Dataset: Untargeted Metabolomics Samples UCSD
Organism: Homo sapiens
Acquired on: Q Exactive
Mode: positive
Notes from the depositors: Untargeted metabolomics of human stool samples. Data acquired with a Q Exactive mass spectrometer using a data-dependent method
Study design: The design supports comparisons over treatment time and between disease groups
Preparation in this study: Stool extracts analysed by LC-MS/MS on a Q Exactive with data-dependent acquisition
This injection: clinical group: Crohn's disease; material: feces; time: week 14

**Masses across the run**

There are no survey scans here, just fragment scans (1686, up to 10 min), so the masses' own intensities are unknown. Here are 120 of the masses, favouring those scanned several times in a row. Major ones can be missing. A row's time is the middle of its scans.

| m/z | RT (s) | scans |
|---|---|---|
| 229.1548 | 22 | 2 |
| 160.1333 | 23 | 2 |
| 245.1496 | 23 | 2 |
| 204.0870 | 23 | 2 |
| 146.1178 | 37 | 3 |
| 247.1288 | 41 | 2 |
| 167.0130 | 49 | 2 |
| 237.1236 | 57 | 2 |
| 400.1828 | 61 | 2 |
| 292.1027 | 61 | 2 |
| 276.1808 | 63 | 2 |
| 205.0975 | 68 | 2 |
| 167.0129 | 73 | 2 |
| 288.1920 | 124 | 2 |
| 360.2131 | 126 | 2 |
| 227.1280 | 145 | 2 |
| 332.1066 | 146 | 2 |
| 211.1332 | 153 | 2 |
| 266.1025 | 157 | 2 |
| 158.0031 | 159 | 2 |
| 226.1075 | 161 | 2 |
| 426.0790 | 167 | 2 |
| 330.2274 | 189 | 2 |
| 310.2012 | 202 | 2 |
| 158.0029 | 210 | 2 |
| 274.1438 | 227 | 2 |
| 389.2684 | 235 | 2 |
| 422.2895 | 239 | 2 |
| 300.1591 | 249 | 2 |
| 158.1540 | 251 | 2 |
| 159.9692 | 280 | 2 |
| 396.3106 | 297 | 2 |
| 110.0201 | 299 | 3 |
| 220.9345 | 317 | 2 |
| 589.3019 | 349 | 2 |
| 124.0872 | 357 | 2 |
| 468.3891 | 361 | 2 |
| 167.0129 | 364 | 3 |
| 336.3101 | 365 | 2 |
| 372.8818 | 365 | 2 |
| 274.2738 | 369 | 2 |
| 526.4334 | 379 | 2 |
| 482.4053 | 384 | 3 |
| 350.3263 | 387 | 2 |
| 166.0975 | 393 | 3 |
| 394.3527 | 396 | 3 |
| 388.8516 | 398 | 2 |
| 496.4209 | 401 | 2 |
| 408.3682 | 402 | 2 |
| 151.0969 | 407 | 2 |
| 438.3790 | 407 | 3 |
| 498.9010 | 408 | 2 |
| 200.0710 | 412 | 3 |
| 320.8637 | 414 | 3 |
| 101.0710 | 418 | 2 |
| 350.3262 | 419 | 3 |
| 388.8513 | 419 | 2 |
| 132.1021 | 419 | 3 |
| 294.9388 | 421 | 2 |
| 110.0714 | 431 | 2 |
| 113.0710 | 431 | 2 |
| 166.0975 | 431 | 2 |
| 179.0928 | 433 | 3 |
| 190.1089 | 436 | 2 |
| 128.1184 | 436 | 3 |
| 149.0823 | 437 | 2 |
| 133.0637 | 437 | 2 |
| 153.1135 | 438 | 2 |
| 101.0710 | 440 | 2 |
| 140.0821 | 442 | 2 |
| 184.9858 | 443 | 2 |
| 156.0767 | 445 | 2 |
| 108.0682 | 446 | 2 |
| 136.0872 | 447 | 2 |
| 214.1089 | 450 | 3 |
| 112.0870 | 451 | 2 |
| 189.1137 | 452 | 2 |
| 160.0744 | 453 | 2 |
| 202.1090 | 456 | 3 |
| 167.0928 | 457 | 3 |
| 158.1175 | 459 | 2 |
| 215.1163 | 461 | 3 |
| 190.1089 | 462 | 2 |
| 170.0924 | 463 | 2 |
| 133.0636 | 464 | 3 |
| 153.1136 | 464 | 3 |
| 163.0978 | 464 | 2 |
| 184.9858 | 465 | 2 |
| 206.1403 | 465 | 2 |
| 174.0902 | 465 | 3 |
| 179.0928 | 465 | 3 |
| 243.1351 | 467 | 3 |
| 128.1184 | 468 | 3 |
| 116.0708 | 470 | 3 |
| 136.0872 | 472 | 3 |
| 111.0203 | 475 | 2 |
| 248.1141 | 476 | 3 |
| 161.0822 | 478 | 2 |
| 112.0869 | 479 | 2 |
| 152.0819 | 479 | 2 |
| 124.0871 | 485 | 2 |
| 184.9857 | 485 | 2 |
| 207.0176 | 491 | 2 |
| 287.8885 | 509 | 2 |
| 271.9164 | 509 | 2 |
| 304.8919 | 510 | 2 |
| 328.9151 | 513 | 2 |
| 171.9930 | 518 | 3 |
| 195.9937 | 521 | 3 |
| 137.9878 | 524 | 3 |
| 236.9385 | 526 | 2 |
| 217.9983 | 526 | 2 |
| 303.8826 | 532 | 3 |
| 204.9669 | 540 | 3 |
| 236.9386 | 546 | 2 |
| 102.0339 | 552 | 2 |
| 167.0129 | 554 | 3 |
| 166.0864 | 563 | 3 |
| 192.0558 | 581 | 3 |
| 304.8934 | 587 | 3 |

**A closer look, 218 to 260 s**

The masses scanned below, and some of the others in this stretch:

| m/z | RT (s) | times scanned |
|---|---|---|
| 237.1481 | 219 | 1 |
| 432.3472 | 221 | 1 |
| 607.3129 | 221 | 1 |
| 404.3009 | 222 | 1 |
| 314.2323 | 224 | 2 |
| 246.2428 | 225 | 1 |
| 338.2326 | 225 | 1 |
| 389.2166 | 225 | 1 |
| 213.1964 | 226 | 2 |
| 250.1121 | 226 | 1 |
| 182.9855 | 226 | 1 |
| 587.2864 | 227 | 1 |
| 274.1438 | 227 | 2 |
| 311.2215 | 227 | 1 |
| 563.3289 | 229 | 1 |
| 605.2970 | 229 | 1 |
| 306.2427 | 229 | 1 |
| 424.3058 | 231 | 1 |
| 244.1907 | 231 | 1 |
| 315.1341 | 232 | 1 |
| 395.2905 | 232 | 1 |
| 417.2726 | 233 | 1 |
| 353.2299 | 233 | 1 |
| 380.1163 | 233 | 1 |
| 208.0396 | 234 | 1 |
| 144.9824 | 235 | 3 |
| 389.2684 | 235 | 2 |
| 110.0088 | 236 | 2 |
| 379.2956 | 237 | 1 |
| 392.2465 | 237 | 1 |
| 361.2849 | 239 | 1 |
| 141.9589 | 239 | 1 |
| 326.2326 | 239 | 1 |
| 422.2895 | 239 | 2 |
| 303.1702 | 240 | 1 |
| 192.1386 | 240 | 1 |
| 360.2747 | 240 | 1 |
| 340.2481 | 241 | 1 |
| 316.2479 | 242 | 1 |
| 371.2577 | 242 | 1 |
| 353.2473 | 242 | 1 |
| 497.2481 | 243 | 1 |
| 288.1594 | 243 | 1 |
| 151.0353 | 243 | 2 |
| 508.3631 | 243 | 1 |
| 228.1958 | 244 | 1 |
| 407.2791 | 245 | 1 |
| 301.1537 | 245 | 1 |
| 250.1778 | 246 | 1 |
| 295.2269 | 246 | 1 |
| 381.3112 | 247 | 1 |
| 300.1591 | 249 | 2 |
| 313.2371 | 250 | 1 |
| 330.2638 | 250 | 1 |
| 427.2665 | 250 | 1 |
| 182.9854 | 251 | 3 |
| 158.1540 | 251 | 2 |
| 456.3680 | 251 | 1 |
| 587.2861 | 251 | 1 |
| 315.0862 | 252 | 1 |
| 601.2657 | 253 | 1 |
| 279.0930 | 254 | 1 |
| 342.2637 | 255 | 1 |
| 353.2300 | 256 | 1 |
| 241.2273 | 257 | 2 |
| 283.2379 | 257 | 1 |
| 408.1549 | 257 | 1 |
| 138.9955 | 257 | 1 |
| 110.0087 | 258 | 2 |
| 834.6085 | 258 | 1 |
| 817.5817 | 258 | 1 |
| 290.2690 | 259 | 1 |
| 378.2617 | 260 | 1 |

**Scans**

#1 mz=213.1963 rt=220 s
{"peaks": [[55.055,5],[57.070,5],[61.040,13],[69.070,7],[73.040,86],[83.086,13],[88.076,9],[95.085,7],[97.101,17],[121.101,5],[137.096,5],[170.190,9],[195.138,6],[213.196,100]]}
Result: C12H25N2O+; most likely C12H24N2O as [M+H]+. No structure assigned. (p = 0.84).
Assigned peaks:
m/z 213.196 C12H25N2O+ precursor
m/z 170.190 C11H24N+ (HNCO lost)
m/z 121.101 C9H13+
m/z 97.101 C7H13+
m/z 95.085 C7H11+
m/z 88.076 C4H10NO+
m/z 83.086 C6H11+
m/z 73.040 C2H5N2O+
m/z 69.070 C5H9+
m/z 57.070 C4H9+
m/z 55.055 C4H7+

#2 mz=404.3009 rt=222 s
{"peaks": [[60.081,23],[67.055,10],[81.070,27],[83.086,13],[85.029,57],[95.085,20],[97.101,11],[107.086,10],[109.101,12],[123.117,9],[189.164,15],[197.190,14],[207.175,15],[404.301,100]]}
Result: Lipid: CAR 14:0;O2 (C21H41NO6, [M+H]+). The places of the oxygens and of any double bond are not determined.
Assigned peaks:
m/z 404.301 C21H42NO6+ precursor
m/z 207.175 C14H23O+
m/z 197.190 C13H25O+
m/z 189.164 C14H21+
m/z 123.117 C9H15+
m/z 109.101 C8H13+
m/z 107.086 C8H11+
m/z 97.101 C7H13+
m/z 95.085 C7H11+
m/z 85.029 C4H5O2+
m/z 83.086 C6H11+
m/z 81.070 C6H9+
m/z 67.055 C5H7+
m/z 60.081 C3H10N+

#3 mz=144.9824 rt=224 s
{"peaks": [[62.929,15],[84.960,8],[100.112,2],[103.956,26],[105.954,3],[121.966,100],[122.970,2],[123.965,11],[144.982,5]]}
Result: Reads as inorganic or metal-containing ion. (p = 0.80)

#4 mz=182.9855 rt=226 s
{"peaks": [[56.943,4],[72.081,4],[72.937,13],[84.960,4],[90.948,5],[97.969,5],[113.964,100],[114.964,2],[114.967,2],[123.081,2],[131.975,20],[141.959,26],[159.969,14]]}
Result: Reads as inorganic or metal-containing ion. (p = 0.80)

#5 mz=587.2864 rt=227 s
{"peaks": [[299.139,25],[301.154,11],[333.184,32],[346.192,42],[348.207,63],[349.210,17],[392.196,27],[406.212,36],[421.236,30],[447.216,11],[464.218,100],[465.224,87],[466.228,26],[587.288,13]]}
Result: C33H39N4O6+; most likely C33H38N4O6 as [M+H]+. No structure assigned. (p = 0.98). Likely class: Tetrapyrroles and derivatives.
Candidates for C33H38N4O6 [M+H]+, with the chance of each:
C=CC1=C(C)C(Cc2[nH]c(C=c3[nH]c(=CC4=NC(=O)C(C)C4=CC)c(C)c3CCC(=O)O)c(CCC(=O)O)c2C)NC1=O (0.22)
something else (0.78)
Assigned peaks:
m/z 587.288 C33H39N4O6+ precursor
m/z 464.218 C26H30N3O5+
m/z 421.236 C25H31N3O3+•
m/z 406.212 C24H28N3O3+
m/z 392.196 C23H26N3O3+
m/z 348.207 C22H26N3O+
m/z 346.192 C22H24N3O+
m/z 333.184 C21H23N3O+•
m/z 301.154 C17H21N2O3+
m/z 299.139 C17H19N2O3+

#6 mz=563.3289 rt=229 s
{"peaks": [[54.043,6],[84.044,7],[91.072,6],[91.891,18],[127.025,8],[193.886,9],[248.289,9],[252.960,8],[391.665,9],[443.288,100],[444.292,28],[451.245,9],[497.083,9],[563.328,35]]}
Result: C28H48N2NaO8+; most likely C28H48N2O8 as [M+Na]+. No structure assigned. This scan alone may not settle the call. (p = 0.72).
Assigned peaks:
m/z 563.328 C28H48N2NaO8+ precursor
m/z 443.288 C24H40N2NaO4+
m/z 84.044 C4H6NO+

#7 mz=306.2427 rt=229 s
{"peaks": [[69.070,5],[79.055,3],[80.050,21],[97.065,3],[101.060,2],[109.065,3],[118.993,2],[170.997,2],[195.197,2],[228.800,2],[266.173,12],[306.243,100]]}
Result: The ion is C19H32NO2+. (p = 1.00).
Assigned peaks:
m/z 306.243 C19H32NO2+ precursor
m/z 109.065 C7H9O+
m/z 101.060 C5H9O2+
m/z 97.065 C6H9O+
m/z 80.050 C5H6N+
m/z 79.055 C6H7+
m/z 69.070 C5H9+

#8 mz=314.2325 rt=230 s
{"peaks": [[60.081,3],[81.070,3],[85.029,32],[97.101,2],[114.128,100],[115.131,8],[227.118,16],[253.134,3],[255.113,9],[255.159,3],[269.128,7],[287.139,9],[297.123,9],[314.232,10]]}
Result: Tentative composition C17H32NO4+. (p = 0.77).
Assigned peaks:
m/z 314.232 C17H32NO4+ precursor
m/z 114.128 C7H16N+
m/z 85.029 C4H5O2+

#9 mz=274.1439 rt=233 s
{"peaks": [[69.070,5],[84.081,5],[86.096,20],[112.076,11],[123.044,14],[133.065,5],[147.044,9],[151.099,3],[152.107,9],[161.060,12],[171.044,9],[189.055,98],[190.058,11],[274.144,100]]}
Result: Tentatively O=C(C=CC=Cc1ccc(O)c(O)c1)N1CCCCC1 (C16H19NO3, [M+H]+). (p = 0.66). Likely class: Piperidines.
Candidates for C16H19NO3 [M+H]+, with the chance of each:
O=C(C=CC=Cc1ccc(O)c(O)c1)N1CCCCC1 (0.66)
something else (0.34)
Assigned peaks:
m/z 274.144 C16H20NO3+ precursor
m/z 189.055 C11H9O3+ (C5H11N lost)
m/z 171.044 C11H7O2+
m/z 161.060 C10H9O2+
m/z 152.107 C9H14NO+
m/z 147.044 C9H7O2+
m/z 133.065 C9H9O+
m/z 123.044 C7H7O2+
m/z 112.076 C6H10NO+
m/z 86.096 C5H12N+
m/z 84.081 C5H10N+
m/z 69.070 C5H9+

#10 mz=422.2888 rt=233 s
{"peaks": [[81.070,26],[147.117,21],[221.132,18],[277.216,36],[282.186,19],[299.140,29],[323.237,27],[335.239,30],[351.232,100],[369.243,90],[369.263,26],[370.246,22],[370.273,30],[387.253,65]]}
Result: Tentative composition C24H40NO5+. (p = 0.61).
Assigned peaks:
m/z 387.253 C24H35O4+ (H2O + NH3 lost)
m/z 369.263 C21H37O5+ (C3H3N lost)
m/z 369.243 C24H33O3+ (2 H2O + NH3 lost)
m/z 351.232 C24H31O2+
m/z 323.237 C23H31O+
m/z 277.216 C18H29O2+
m/z 221.132 C17H17+
m/z 147.117 C11H15+
m/z 81.070 C6H9+

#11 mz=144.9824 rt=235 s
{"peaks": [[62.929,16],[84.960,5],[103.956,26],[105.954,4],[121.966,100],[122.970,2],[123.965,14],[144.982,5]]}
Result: Reads as inorganic or metal-containing ion. (p = 0.80)

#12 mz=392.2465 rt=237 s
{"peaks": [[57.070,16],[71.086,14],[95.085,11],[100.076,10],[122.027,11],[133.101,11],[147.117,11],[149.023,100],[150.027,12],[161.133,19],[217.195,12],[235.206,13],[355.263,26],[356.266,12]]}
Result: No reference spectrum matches. Ranked ion formulas (unconfirmed): C19H38NO5S+ 0.87. If right, neutral C19H37NO5S, [M+H]+. Assuming C19H38NO5S+: fragments: 235.206 C16H27O+, 217.195 C16H25+, 161.133 C12H17+, 149.023 C8H5O3+, 147.117 C11H15+, 133.101 C10H13+, 122.027 C3H8NO2S+, 100.076 C5H10NO+, 95.085 C7H11+, 71.086 C5H11+, 57.070 C4H9+.

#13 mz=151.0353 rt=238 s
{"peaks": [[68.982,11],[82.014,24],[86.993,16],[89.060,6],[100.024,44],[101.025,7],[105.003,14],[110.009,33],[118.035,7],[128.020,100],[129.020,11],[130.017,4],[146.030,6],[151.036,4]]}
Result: Likely magnesium adduct ion: MgC5H7N2O2+. (p = 0.79)

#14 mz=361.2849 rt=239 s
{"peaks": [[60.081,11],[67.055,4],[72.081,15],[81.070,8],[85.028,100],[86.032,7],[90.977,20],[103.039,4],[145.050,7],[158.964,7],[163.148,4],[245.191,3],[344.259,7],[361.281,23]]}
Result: The ion is C22H37N2O2+. (p = 0.92).
Assigned peaks:
m/z 361.281 C22H37N2O2+ precursor
m/z 344.259 C22H34NO2+ (NH3 lost)
m/z 163.148 C12H19+
m/z 85.028 C4H5O2+
m/z 81.070 C6H9+
m/z 72.081 C4H10N+
m/z 67.055 C5H7+
m/z 60.081 C3H10N+

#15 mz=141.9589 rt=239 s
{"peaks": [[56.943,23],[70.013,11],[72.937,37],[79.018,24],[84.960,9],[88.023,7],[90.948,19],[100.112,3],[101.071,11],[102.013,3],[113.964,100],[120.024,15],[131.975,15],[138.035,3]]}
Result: Reads as inorganic or metal-containing ion. (p = 0.80)

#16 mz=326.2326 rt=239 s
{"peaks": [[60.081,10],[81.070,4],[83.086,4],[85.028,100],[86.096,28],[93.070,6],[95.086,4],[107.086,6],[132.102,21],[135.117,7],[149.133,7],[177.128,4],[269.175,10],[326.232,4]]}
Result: The ion is C18H32NO4+. (p = 1.00).
Assigned peaks:
m/z 326.232 C18H32NO4+ precursor
m/z 269.175 C15H25O4+ (C3H7N lost)
m/z 177.128 C12H17O+
m/z 149.133 C11H17+
m/z 135.117 C10H15+
m/z 132.102 C6H14NO2+
m/z 107.086 C8H11+
m/z 93.070 C7H9+
m/z 86.096 C5H12N+
m/z 85.028 C4H5O2+
m/z 60.081 C3H10N+

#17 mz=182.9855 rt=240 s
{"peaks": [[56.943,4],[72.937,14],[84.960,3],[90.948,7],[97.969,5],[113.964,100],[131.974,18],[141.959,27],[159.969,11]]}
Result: Reads as inorganic or metal-containing ion. (p = 0.80)

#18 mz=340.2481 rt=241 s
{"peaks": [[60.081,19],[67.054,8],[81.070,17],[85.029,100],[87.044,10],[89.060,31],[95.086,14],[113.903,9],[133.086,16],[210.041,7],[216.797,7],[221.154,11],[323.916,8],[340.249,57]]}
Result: The ion is C19H34NO4+. (p = 1.00). Likely class: Fatty Acyls.
Assigned peaks:
m/z 340.249 C19H34NO4+ precursor
m/z 221.154 C14H21O2+
m/z 95.086 C7H11+
m/z 87.044 C4H7O2+
m/z 85.029 C4H5O2+
m/z 81.070 C6H9+
m/z 67.054 C5H7+
m/z 60.081 C3H10N+

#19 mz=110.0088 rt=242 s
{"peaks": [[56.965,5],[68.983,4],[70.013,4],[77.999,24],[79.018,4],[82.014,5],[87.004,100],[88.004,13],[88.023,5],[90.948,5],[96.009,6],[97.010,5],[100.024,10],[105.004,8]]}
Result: Likely magnesium adduct ion: MgC3H4NO2+. (p = 0.94)

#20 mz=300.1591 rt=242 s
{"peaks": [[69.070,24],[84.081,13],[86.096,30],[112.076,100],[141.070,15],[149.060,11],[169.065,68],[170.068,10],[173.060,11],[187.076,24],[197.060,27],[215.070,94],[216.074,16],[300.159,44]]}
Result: Tentatively O=C(C=CC=CC=Cc1ccc(O)c(O)c1)N1CCCCC1 (C18H21NO3, [M+H]+). (p = 0.55).
Candidates for C18H21NO3 [M+H]+, with the chance of each:
O=C(C=CC=CC=Cc1ccc(O)c(O)c1)N1CCCCC1 (0.55)
something else (0.45)
Assigned peaks:
m/z 300.159 C18H22NO3+ precursor
m/z 215.070 C13H11O3+ (C5H11N lost)
m/z 197.060 C13H9O2+
m/z 187.076 C12H11O2+
m/z 173.060 C11H9O2+
m/z 169.065 C12H9O+
m/z 149.060 C9H9O2+
m/z 141.070 C11H9+
m/z 112.076 C6H10NO+
m/z 86.096 C5H12N+
m/z 84.081 C5H10N+
m/z 69.070 C5H9+

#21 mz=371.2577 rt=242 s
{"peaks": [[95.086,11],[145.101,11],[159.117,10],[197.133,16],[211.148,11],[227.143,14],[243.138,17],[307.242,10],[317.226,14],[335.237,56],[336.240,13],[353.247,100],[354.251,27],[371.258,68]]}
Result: The ion is C24H35O3+. (p = 1.00). Likely class: Steroids and steroid derivatives.
Assigned peaks:
m/z 371.258 C24H35O3+ precursor
m/z 353.247 C24H33O2+ (H2O lost)
m/z 335.237 C24H31O+ (2 H2O lost)
m/z 317.226 C24H29+ (3 H2O lost)
m/z 307.242 C23H31+ (CH2O2 + H2O lost)
m/z 243.138 C16H19O2+
m/z 227.143 C16H19O+
m/z 211.148 C16H19+
m/z 197.133 C15H17+
m/z 159.117 C12H15+
m/z 145.101 C11H13+
m/z 95.086 C7H11+

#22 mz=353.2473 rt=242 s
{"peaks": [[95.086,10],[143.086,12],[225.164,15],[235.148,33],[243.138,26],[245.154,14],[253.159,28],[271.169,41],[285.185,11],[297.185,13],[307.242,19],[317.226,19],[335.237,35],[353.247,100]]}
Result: The ion is C24H33O2+. (p = 1.00). Likely class: Steroids and steroid derivatives.
Assigned peaks:
m/z 353.247 C24H33O2+ precursor
m/z 335.237 C24H31O+ (H2O lost)
m/z 317.226 C24H29+ (2 H2O lost)
m/z 307.242 C23H31+ (CH2O2 lost)
m/z 297.185 C20H25O2+ (C4H8 lost)
m/z 285.185 C19H25O2+ (C5H8 lost)
m/z 271.169 C18H23O2+ (C6H10 lost)
m/z 253.159 C18H21O+
m/z 245.154 C16H21O2+
m/z 243.138 C16H19O2+
m/z 235.148 C18H19+
m/z 225.164 C17H21+
m/z 143.086 C11H11+
m/z 95.086 C7H11+

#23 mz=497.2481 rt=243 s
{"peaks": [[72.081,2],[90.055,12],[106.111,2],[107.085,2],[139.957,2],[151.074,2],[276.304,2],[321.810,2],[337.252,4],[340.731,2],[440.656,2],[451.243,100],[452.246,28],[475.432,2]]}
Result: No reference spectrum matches. No confident formula. Mass differences fit CH2O2 to 451.243. Fragments with one fitting formula: 90.055 C3H8NO2+.

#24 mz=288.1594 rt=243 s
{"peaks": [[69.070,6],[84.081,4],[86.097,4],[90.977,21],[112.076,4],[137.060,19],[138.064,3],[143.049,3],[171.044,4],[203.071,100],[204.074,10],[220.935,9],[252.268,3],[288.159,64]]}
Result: The ion is C17H22NO3+. (p = 1.00). Likely class: Phenols.
Assigned peaks:
m/z 288.159 C17H22NO3+ precursor
m/z 203.071 C12H11O3+ (C5H11N lost)
m/z 137.060 C8H9O2+
m/z 112.076 C6H10NO+
m/z 84.081 C5H10N+
m/z 69.070 C5H9+

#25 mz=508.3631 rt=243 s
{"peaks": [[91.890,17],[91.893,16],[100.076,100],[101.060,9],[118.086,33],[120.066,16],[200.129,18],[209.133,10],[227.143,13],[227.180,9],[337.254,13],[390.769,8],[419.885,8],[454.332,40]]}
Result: C29H50NO6+; most likely C29H49NO6 as [M+H]+. No structure assigned. (p = 0.82). Likely class: Steroids and steroid derivatives.
Assigned peaks:
m/z 454.332 C29H44NO3+ (3 H2O lost)
m/z 227.180 C17H23+
m/z 227.143 C16H19O+
m/z 209.133 C16H17+
m/z 200.129 C10H18NO3+
m/z 120.066 C4H10NO3+
m/z 118.086 C5H12NO2+
m/z 101.060 C5H9O2+
m/z 100.076 C5H10NO+

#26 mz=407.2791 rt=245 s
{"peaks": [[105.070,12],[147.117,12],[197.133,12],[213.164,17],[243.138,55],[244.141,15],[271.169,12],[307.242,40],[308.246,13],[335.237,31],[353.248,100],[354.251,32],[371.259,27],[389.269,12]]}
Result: [M+H]+ of C24H38O5. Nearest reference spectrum 3-alpha-7-beta-12-keto, OC1CCC2(C)C(C1)CC(O)C1C2CC(=O)C2(C)C(C(C)CCC(=O)O)CCC12; the fit is partial, so an isomer is as likely. (Steroids and steroid derivatives).
Assigned peaks:
m/z 389.269 C24H37O4+ (H2O lost)
m/z 371.259 C24H35O3+ (2 H2O lost)
m/z 353.248 C24H33O2+ (3 H2O lost)
m/z 335.237 C24H31O+
m/z 307.242 C23H31+
m/z 213.164 C16H21+
m/z 197.133 C15H17+
m/z 147.117 C11H15+
m/z 105.070 C8H9+

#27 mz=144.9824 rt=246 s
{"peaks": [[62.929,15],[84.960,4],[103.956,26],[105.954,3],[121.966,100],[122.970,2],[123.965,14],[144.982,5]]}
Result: Reads as inorganic or metal-containing ion. (p = 0.80)

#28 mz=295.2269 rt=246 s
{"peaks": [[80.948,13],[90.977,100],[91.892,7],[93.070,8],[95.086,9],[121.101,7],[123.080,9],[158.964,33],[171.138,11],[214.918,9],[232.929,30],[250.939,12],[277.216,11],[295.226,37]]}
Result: C18H31O3+; most likely C18H30O3 as [M+H]+. No structure assigned. Some main peaks are unassigned, so the spectrum may be mixed.

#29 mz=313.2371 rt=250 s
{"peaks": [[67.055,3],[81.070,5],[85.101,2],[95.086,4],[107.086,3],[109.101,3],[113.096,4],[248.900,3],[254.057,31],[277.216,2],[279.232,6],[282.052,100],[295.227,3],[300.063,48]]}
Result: The ion is C18H33O4+. This scan alone may not settle the call. Some main peaks are unassigned, so the spectrum may be mixed.

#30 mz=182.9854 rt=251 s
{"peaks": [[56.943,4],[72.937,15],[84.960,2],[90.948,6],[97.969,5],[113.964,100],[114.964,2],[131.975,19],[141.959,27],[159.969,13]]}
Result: Reads as inorganic or metal-containing ion. (p = 0.80)

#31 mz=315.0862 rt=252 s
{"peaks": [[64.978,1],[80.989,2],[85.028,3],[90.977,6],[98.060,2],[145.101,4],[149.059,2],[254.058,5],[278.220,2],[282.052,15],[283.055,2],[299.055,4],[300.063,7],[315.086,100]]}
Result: The ion is C17H15O6+. (p = 0.99).
Assigned peaks:
m/z 315.086 C17H15O6+ precursor
m/z 300.063 C16H12O6+•
m/z 299.055 C16H11O6+ (CH4 lost)
m/z 282.052 C16H10O5+•
m/z 254.058 C15H10O4+•
m/z 149.059 C9H9O2+
m/z 85.028 C4H5O2+

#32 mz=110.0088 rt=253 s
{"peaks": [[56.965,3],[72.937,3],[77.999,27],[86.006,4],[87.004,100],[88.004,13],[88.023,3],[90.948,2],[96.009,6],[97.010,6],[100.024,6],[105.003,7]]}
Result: Likely magnesium adduct ion: MgC3H4NO2+. (p = 0.94)

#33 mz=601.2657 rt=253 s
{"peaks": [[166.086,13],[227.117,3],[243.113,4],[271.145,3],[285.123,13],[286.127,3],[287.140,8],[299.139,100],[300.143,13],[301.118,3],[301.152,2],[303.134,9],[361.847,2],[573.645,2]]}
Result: The ion is C33H37N4O7+. (p = 0.95). Likely class: Tetrapyrroles and derivatives.
Assigned peaks:
m/z 303.134 C16H19N2O4+
m/z 299.139 C17H19N2O3+
m/z 287.140 C16H19N2O3+
m/z 285.123 C16H17N2O3+
m/z 166.086 C9H12NO2+

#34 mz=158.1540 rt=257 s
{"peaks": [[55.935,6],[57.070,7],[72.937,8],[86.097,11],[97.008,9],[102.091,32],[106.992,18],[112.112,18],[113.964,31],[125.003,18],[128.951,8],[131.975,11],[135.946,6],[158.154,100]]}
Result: The ion is C9H20NO+.

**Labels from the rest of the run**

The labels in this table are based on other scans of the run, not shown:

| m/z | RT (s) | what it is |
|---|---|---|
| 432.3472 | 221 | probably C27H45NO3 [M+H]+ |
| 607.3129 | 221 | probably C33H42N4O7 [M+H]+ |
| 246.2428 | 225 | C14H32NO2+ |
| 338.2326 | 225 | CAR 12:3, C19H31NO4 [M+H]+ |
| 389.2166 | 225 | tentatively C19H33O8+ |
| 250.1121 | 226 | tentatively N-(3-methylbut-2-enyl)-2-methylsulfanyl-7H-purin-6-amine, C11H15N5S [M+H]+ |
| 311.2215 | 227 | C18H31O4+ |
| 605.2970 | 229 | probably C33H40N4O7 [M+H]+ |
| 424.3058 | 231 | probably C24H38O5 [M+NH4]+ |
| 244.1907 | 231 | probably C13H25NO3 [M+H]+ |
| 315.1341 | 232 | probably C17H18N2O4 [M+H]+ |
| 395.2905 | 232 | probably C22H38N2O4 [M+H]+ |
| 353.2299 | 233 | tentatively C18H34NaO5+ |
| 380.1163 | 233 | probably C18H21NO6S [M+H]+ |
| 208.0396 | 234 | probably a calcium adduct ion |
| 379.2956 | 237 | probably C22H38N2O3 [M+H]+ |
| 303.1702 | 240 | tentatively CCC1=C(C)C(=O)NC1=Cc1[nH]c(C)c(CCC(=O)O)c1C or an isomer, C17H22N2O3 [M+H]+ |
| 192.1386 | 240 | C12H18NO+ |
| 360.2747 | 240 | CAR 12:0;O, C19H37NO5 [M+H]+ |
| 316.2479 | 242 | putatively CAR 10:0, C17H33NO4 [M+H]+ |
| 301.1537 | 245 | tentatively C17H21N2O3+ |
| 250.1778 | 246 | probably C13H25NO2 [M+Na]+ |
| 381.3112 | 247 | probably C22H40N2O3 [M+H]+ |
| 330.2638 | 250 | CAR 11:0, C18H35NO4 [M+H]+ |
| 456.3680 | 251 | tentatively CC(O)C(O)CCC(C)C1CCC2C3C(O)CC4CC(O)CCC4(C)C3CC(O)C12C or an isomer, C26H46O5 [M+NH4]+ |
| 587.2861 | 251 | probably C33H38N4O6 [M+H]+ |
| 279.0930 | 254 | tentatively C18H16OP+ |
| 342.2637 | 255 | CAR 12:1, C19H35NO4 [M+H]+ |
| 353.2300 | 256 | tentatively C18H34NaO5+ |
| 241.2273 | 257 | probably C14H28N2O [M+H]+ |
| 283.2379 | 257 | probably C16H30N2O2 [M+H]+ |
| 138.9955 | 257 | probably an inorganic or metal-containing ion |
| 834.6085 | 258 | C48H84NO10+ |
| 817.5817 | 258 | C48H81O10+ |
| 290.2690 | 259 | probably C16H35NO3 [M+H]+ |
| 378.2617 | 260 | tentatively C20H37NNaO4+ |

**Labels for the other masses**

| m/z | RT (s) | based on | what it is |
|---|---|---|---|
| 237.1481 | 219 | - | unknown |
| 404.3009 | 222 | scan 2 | CAR 14:0;O2, C21H41NO6 [M+H]+ |
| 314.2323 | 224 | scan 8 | tentatively C17H32NO4+ |
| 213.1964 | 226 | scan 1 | probably C12H24N2O [M+H]+ |
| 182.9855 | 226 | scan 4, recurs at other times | probably an inorganic or metal-containing ion (perhaps background, or a peak's tail) |
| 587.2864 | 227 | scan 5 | probably C33H38N4O6 [M+H]+ |
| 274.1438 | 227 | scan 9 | tentatively O=C(C=CC=Cc1ccc(O)c(O)c1)N1CCCCC1, C16H19NO3 [M+H]+ |
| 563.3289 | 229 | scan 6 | probably C28H48N2O8 [M+Na]+ |
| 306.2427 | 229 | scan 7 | C19H32NO2+ |
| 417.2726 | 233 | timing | probably [M+Na]+ of the molecule that gives 395.2905 (C22H38N2O4) |
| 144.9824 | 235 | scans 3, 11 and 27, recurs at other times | probably an inorganic or metal-containing ion (perhaps background, or a peak's tail) |
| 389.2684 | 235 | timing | probably [M+H-H2O]+ of the molecule that gives 424.3058 (C24H38O5) |
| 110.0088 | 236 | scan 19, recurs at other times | probably a magnesium adduct ion (perhaps background, or a peak's tail) |
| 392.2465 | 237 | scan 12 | unknown |
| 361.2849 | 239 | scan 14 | C22H37N2O2+ |
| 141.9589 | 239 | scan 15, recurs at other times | probably an inorganic or metal-containing ion (perhaps background, or a peak's tail) |
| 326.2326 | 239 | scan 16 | C18H32NO4+ |
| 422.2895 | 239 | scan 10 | tentatively C24H40NO5+ |
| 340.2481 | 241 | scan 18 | C19H34NO4+ |
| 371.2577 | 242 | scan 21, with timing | probably [M+H-2H2O]+ of the molecule that gives 407.2791 (tentatively 3-alpha-7-beta-12-keto or an isomer) |
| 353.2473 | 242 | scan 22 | C24H33O2+ |
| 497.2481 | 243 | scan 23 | unknown |
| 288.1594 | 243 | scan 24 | C17H22NO3+ |
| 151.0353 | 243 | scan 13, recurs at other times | probably a magnesium adduct ion (perhaps background, or a peak's tail) |
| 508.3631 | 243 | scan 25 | probably C29H49NO6 [M+H]+ |
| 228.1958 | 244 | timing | probably [M+H]+ of the molecule that gives 250.1778 (C13H25NO2) |
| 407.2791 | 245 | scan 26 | tentatively 3-alpha-7-beta-12-keto or an isomer, C24H38O5 [M+H]+ |
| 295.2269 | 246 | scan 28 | probably C18H30O3 [M+H]+ (the spectrum may be mixed) |
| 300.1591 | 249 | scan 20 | tentatively O=C(C=CC=CC=Cc1ccc(O)c(O)c1)N1CCCCC1, C18H21NO3 [M+H]+ |
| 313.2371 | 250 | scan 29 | probably C18H33O4+ (the spectrum may be mixed) |
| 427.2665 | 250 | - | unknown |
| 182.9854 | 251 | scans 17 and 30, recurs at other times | probably an inorganic or metal-containing ion (perhaps background, or a peak's tail) |
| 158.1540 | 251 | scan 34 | probably C9H20NO+ |
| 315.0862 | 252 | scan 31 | C17H15O6+ |
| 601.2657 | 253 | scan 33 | C33H37N4O7+ |
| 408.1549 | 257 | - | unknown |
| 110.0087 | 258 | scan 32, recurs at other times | probably a magnesium adduct ion (perhaps background, or a peak's tail) |

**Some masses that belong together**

- At 231 s, 2 masses probably come from one molecule, C24H38O5: 424.3058 [M+NH4]+ and 389.2684 [M+H-H2O]+.
- At 232 s, 2 masses probably come from one molecule, C22H38N2O4: 395.2905 [M+H]+ and 417.2726 [M+Na]+.
- At 245 s, 2 masses probably come from one molecule, tentatively 3-alpha-7-beta-12-keto or an isomer (C24H38O5): 407.2791 [M+H]+ and 371.2577 [M+H-2H2O]+.
- At 246 s, 2 masses probably come from one molecule, C13H25NO2: 250.1778 [M+Na]+ and 228.1958 [M+H]+.